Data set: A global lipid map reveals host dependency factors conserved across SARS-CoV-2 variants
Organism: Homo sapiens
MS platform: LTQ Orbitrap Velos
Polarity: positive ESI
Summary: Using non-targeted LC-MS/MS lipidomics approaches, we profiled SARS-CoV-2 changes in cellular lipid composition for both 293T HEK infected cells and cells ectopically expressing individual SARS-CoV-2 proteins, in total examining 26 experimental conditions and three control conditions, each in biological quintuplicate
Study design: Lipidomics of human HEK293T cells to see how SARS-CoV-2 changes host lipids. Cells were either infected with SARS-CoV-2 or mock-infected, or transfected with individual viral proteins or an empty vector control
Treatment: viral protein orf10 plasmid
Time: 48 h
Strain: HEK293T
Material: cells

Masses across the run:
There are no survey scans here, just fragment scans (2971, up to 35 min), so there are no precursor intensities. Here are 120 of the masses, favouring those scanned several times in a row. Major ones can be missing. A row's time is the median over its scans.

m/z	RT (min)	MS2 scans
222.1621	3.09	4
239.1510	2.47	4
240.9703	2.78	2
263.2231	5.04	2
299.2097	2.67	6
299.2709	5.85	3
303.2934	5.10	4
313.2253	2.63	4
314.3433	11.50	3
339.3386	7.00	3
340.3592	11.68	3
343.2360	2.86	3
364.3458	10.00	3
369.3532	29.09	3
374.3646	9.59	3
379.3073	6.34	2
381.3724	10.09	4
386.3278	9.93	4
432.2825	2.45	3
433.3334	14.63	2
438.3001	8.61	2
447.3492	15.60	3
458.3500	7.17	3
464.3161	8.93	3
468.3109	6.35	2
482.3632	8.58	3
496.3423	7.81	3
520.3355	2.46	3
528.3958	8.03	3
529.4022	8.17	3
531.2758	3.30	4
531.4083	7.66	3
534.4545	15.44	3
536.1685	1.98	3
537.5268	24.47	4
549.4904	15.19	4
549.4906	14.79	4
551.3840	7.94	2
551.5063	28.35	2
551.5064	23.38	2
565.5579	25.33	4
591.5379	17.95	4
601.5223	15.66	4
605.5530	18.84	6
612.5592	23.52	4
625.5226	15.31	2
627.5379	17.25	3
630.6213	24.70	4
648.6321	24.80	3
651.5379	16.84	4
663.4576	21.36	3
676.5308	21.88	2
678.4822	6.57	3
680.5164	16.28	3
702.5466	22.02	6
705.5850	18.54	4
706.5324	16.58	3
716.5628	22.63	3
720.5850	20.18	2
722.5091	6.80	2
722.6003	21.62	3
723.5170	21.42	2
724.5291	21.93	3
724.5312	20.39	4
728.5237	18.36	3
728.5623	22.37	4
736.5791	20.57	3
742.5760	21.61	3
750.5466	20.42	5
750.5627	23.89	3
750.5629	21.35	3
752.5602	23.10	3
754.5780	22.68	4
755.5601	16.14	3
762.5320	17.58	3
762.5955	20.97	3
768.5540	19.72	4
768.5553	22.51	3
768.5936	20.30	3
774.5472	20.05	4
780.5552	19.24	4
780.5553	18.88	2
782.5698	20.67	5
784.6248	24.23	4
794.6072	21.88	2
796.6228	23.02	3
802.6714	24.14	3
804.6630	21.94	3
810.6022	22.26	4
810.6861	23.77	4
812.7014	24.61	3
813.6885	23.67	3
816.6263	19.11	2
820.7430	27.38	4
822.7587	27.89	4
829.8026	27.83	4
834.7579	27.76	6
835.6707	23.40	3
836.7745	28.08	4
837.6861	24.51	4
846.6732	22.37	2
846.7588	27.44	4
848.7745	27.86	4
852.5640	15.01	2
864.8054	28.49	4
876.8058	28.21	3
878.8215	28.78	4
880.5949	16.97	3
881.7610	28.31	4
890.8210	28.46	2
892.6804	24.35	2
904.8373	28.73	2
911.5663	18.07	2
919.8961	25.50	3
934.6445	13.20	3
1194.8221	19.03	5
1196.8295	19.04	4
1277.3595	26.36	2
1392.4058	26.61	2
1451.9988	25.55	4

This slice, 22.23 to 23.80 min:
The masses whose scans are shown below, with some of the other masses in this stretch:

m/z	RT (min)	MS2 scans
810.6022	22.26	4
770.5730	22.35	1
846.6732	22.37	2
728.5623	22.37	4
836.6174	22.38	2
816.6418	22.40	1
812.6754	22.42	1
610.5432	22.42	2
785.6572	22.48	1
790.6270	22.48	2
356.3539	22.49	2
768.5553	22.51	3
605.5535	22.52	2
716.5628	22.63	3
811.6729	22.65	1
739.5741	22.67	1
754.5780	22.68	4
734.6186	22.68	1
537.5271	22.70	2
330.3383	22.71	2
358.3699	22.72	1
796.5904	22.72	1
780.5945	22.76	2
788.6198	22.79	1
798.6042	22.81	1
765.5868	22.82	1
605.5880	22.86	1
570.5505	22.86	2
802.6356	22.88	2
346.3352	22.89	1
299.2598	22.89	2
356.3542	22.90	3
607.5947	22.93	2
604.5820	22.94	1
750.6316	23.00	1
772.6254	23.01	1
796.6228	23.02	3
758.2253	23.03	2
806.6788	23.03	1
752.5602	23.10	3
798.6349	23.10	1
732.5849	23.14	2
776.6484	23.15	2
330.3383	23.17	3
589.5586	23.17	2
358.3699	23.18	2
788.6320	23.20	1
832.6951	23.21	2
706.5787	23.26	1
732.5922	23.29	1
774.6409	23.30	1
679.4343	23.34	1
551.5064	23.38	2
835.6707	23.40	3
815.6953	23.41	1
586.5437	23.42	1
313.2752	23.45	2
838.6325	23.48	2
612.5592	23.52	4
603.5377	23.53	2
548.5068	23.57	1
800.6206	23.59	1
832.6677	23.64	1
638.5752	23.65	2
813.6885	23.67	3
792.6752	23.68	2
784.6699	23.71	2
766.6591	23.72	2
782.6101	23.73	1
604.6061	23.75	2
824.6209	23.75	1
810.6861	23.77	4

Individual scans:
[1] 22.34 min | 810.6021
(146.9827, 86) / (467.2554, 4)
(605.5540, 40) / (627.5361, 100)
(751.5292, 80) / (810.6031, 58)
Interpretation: Ion formula probably C44H86NNaO8P+. This scan alone may not settle the call.
Assigned peaks:
- 146.9827 C2H5NaO4P+
- 467.2554 C23H41NaO6P+
- 605.5540 C39H73O4+
- 627.5361 C39H72NaO4+
- 751.5292 C41H77NaO8P+ (loss of C3H9N)
- 810.6031 C44H86NNaO8P+ precursor

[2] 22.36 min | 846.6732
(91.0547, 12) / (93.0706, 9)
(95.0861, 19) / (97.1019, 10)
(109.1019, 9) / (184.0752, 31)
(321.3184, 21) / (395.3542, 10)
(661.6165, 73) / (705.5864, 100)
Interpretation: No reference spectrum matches. No formula scored well. By mass alone: 109.1019 C8H13+, 97.1019 C7H13+, 95.0861 C7H11+, 93.0706 C7H9+, 91.0547 C7H7+.

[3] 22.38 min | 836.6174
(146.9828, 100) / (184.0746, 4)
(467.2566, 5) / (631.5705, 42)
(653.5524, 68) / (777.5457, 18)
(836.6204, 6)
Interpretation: Likely formula C46H88NO8P ([M+Na]+, ion C46H88NNaO8P+). Likely class: Glycerophospholipids. This scan alone may not settle the call.
Assigned peaks:
- 146.9828 C2H5NaO4P+
- 467.2566 C23H41NaO6P+
- 631.5705 C41H75O4+
- 777.5457 C43H79NaO8P+ (loss of C3H9N)
- 836.6204 C46H88NNaO8P+ precursor

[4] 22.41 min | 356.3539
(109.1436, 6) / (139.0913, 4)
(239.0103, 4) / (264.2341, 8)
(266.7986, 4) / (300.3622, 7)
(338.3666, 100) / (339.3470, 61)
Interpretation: Ion formula probably C22H46NO2+.

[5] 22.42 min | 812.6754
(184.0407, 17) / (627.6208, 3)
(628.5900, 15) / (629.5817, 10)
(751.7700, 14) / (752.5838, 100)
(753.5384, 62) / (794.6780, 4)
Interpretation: Ion formula probably C47H92N2O6P+. The selected precursor is its M+1 isotope peak.

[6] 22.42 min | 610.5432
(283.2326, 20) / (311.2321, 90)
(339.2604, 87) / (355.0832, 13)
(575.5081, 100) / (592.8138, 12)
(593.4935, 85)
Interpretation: Ion formula probably C37H72NO5+.

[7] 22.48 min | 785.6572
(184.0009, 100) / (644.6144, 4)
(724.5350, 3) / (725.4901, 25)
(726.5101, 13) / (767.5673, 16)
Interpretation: Probably SM 40:2;O2, C45H89N2O6P, as [M+H]+. This scan alone may not settle the call.
Assigned peaks:
- 184.0009 C3H7NO6P+
- 644.6144 C39H83NO3P+

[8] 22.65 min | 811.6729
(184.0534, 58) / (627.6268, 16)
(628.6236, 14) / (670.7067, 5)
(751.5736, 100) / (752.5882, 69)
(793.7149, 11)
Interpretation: Ion formula probably C47H92N2O6P+.

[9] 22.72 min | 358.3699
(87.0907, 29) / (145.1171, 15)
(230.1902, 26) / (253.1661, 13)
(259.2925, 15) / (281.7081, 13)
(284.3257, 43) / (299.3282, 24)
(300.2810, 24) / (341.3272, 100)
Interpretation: Ion formula probably C22H48NO2+. Much of the strong signal is not assigned to this ion.

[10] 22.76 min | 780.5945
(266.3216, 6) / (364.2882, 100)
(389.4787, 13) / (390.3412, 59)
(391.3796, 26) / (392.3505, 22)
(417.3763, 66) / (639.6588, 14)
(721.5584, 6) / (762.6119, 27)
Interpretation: Ion formula probably C45H83NO7P+. This scan alone may not settle the call.

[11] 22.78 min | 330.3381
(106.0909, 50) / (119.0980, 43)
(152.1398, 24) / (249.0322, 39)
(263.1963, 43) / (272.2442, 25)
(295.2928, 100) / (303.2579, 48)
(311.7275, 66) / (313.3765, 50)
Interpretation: Ion formula C20H44NO2+; adduct and structure open. This scan alone may not settle the call. Much of the strong signal is not assigned to this ion.

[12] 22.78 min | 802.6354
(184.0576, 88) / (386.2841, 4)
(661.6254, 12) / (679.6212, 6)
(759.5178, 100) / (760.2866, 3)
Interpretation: Ion formula probably C45H89NO8P+. Much of the strong signal is not assigned to this ion.

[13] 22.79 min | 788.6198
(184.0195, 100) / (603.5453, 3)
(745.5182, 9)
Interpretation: Ion formula probably C44H87NO8P+. This scan alone may not settle the call.

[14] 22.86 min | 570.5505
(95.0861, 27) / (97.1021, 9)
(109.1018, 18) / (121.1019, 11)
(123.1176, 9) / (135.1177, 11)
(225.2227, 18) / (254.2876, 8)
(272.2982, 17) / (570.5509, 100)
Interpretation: Ion formula probably C35H72NO4+. This scan alone may not settle the call.
Assigned peaks:
- 95.0861 C7H11+
- 97.1021 C7H13+
- 109.1018 C8H13+
- 121.1019 C9H13+
- 123.1176 C9H15+
- 135.1177 C10H15+
- 225.2227 C15H29O+
- 570.5509 C35H72NO4+ precursor

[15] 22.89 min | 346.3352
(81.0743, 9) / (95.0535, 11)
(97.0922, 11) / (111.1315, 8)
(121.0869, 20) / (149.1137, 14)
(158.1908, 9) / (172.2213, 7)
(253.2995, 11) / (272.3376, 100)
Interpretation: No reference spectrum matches. No formula scored well. By mass alone: 121.0869 C5H13O3+.

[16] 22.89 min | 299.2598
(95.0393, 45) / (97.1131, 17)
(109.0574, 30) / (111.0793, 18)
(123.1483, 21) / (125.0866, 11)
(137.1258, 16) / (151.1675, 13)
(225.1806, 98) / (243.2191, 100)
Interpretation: Ion formula probably C18H35O3+. This scan alone may not settle the call. Much of the strong signal is not assigned to this ion.

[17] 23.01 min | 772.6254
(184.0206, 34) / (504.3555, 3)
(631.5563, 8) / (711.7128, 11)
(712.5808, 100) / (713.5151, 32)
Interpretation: Ion formula probably C44H87NO7P+. Likely class: Glycerophospholipids.

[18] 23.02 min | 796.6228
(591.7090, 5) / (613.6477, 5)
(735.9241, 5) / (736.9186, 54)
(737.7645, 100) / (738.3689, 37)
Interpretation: Ion formula probably C44H88NNaO7P+. This scan alone may not settle the call. Much of the strong signal is not assigned to this ion.

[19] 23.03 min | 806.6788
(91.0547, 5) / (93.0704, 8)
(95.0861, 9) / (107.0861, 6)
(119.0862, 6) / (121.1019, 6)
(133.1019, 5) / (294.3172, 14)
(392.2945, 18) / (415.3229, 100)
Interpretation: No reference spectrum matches. No formula scored well. By mass alone: 121.1019 C9H13+, 119.0862 C9H11+, 107.0861 C8H11+, 95.0861 C7H11+, 93.0704 C7H9+, 91.0547 C7H7+.

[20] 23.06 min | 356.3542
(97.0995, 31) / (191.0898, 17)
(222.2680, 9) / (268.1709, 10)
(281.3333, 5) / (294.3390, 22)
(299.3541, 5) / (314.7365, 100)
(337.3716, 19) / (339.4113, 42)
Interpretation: Ion formula C22H46NO2+; adduct and structure open. Much of the strong signal is not assigned to this ion.

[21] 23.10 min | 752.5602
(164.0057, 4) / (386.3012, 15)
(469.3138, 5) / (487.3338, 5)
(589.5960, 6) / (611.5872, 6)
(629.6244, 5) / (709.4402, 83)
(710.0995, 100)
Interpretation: Ion formula probably C41H80NNaO7P+. This scan alone may not settle the call. Much of the strong signal is not assigned to this ion.

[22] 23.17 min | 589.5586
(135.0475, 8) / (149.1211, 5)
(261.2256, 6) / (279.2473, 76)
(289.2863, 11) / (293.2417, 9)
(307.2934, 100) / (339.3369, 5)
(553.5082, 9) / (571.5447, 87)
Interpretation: Ion formula probably C39H73O3+. This scan alone may not settle the call. Much of the strong signal is not assigned to this ion.

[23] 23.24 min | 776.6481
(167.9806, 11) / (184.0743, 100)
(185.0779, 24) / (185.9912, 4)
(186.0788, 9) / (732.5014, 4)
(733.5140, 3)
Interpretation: Probably PC O-36:1, C44H88NO7P, as [M+H]+. The selected precursor is its M+2 isotope peak.

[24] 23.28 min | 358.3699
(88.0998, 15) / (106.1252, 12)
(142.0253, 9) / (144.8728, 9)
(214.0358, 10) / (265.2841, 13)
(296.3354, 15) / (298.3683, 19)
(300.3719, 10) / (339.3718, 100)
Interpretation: Ion formula probably C22H48NO2+.

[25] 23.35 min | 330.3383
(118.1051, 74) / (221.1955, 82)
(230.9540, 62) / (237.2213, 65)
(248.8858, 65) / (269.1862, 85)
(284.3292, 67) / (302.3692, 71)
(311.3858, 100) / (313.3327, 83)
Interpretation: Ion formula probably C20H44NO2+. Much of the strong signal is not assigned to this ion.

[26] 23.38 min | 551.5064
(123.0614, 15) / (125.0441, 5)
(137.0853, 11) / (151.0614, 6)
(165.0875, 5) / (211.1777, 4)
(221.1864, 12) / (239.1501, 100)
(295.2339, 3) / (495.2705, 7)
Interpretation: Ion formula C35H67O4+; adduct and structure open. This scan alone may not settle the call. Much of the strong signal is not assigned to this ion.

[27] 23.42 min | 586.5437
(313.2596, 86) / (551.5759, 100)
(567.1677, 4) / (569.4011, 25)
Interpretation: Ion formula C35H72NO5+; adduct and structure open. This scan alone may not settle the call. Much of the strong signal is not assigned to this ion.

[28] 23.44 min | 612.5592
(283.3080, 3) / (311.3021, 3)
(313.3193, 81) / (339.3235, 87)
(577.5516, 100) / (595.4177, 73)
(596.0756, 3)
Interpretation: Ion formula probably C37H74NO5+. Much of the strong signal is not assigned to this ion.

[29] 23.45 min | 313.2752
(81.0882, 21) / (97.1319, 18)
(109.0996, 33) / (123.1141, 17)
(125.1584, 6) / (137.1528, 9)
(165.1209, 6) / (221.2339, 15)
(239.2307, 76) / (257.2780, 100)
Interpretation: Ion formula C19H37O3+; adduct and structure open. This scan alone may not settle the call. Much of the strong signal is not assigned to this ion.

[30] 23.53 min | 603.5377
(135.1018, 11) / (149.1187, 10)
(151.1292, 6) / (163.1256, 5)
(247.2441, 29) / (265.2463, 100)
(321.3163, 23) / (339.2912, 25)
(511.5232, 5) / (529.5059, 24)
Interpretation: Ion formula probably C39H71O4+. Much of the strong signal is not assigned to this ion.

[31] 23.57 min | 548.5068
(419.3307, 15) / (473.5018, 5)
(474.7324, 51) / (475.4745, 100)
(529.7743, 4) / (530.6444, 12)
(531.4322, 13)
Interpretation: Ion formula probably C35H66NO3+. This scan alone may not settle the call.

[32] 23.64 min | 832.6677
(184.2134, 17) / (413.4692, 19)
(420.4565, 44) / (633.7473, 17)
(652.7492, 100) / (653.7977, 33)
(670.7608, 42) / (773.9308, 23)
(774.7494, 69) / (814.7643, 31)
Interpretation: Ion formula probably C48H91NNaO8+. Another ion of the same compound would help confirm this.

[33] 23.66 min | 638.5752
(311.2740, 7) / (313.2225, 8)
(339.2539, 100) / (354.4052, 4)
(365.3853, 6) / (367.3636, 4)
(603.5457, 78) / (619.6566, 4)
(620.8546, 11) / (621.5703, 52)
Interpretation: Ion formula C39H76NO5+; adduct and structure open. This scan alone may not settle the call.

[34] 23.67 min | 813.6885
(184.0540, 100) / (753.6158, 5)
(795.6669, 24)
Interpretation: Likely formula C47H93N2O6P ([M+H]+, ion C47H94N2O6P+). Likely class: Sphingolipids. This scan alone may not settle the call.

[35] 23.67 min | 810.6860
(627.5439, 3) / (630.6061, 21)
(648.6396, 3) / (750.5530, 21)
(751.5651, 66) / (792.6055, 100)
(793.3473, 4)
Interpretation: Ion formula probably C48H92NO8+. This scan alone may not settle the call. Much of the strong signal is not assigned to this ion.

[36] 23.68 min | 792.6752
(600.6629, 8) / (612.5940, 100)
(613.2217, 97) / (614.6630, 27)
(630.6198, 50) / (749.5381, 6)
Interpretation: Ion formula C48H90NO7+; adduct and structure open. This scan alone may not settle the call.

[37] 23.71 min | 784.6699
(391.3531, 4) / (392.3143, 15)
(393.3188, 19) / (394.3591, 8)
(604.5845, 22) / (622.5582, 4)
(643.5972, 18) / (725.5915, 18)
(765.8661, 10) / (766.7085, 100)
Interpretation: Ion formula probably C46H90NO8+. Much of the strong signal is not assigned to this ion.

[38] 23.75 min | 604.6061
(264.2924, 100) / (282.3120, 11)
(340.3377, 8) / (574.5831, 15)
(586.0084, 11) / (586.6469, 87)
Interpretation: Ion formula probably C40H78NO2+. This scan alone may not settle the call. Much of the strong signal is not assigned to this ion.

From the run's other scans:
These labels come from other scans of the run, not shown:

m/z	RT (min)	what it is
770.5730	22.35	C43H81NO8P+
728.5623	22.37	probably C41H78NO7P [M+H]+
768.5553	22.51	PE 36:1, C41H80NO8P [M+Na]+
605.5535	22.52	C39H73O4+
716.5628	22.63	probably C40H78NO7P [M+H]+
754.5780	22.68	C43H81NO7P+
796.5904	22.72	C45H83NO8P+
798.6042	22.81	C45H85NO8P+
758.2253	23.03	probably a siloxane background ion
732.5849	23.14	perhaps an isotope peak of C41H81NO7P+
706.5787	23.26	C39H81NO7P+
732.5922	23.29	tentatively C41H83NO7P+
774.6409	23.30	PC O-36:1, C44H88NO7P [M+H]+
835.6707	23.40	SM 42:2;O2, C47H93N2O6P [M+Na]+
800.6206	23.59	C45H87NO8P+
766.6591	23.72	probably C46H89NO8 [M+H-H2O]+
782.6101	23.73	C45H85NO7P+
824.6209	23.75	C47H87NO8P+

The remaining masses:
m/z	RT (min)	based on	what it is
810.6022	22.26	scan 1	tentatively C44H86NNaO8P+
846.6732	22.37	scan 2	unknown
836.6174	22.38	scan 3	probably C46H88NO8P [M+Na]+
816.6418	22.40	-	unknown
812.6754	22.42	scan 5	perhaps an isotope peak of C47H92N2O6P+
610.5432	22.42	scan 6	tentatively C37H72NO5+
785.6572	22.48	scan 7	likely SM 40:2;O2, C45H89N2O6P [M+H]+
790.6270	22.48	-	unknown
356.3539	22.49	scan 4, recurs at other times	tentatively C22H46NO2+ (perhaps background, or a peak's tail)
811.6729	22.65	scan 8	tentatively C47H92N2O6P+
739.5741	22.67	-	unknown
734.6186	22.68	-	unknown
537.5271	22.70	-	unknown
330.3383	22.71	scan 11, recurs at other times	probably C20H44NO2+ (the spectrum may be mixed) (perhaps background, or a peak's tail)
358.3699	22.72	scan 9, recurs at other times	tentatively C22H48NO2+ (the spectrum may be mixed) (perhaps background, or a peak's tail)
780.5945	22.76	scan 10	tentatively C45H83NO7P+
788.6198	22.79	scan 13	tentatively C44H87NO8P+
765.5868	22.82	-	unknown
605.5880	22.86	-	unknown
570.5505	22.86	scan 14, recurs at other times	tentatively C35H72NO4+ (perhaps background, or a peak's tail)
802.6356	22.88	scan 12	tentatively C45H89NO8P+ (the spectrum may be mixed)
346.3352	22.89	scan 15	unknown
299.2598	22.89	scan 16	tentatively C18H35O3+ (the spectrum may be mixed)
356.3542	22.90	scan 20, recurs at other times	probably C22H46NO2+ (the spectrum may be mixed) (perhaps background, or a peak's tail)
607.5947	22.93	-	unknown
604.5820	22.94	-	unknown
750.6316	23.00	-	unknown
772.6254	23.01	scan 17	tentatively C44H87NO7P+
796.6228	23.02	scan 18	tentatively C44H88NNaO7P+ (the spectrum may be mixed)
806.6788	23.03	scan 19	unknown
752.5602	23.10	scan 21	tentatively C41H80NNaO7P+ (the spectrum may be mixed)
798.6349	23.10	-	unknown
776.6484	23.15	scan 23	perhaps an isotope peak of C44H89NO7P+
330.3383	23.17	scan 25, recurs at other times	tentatively C20H44NO2+ (the spectrum may be mixed) (perhaps background, or a peak's tail)
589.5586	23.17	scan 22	tentatively C39H73O3+ (the spectrum may be mixed)
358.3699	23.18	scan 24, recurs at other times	tentatively C22H48NO2+ (perhaps background, or a peak's tail)
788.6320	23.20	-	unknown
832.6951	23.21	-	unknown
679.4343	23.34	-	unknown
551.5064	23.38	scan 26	probably C35H67O4+ (the spectrum may be mixed)
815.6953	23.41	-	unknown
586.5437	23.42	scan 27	probably C35H72NO5+ (the spectrum may be mixed)
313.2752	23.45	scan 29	probably C19H37O3+ (the spectrum may be mixed)
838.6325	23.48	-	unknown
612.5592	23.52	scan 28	tentatively C37H74NO5+ (the spectrum may be mixed)
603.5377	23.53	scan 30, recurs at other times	tentatively C39H71O4+ (the spectrum may be mixed) (perhaps background, or a peak's tail)
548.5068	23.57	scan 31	tentatively C35H66NO3+
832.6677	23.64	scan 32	tentatively C48H91NNaO8+
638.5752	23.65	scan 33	probably C39H76NO5+
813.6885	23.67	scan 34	probably C47H93N2O6P [M+H]+
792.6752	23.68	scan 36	probably C48H90NO7+
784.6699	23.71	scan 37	tentatively C46H90NO8+ (the spectrum may be mixed)
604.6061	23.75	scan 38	tentatively C40H78NO2+ (the spectrum may be mixed)
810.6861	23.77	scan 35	tentatively C48H92NO8+ (the spectrum may be mixed)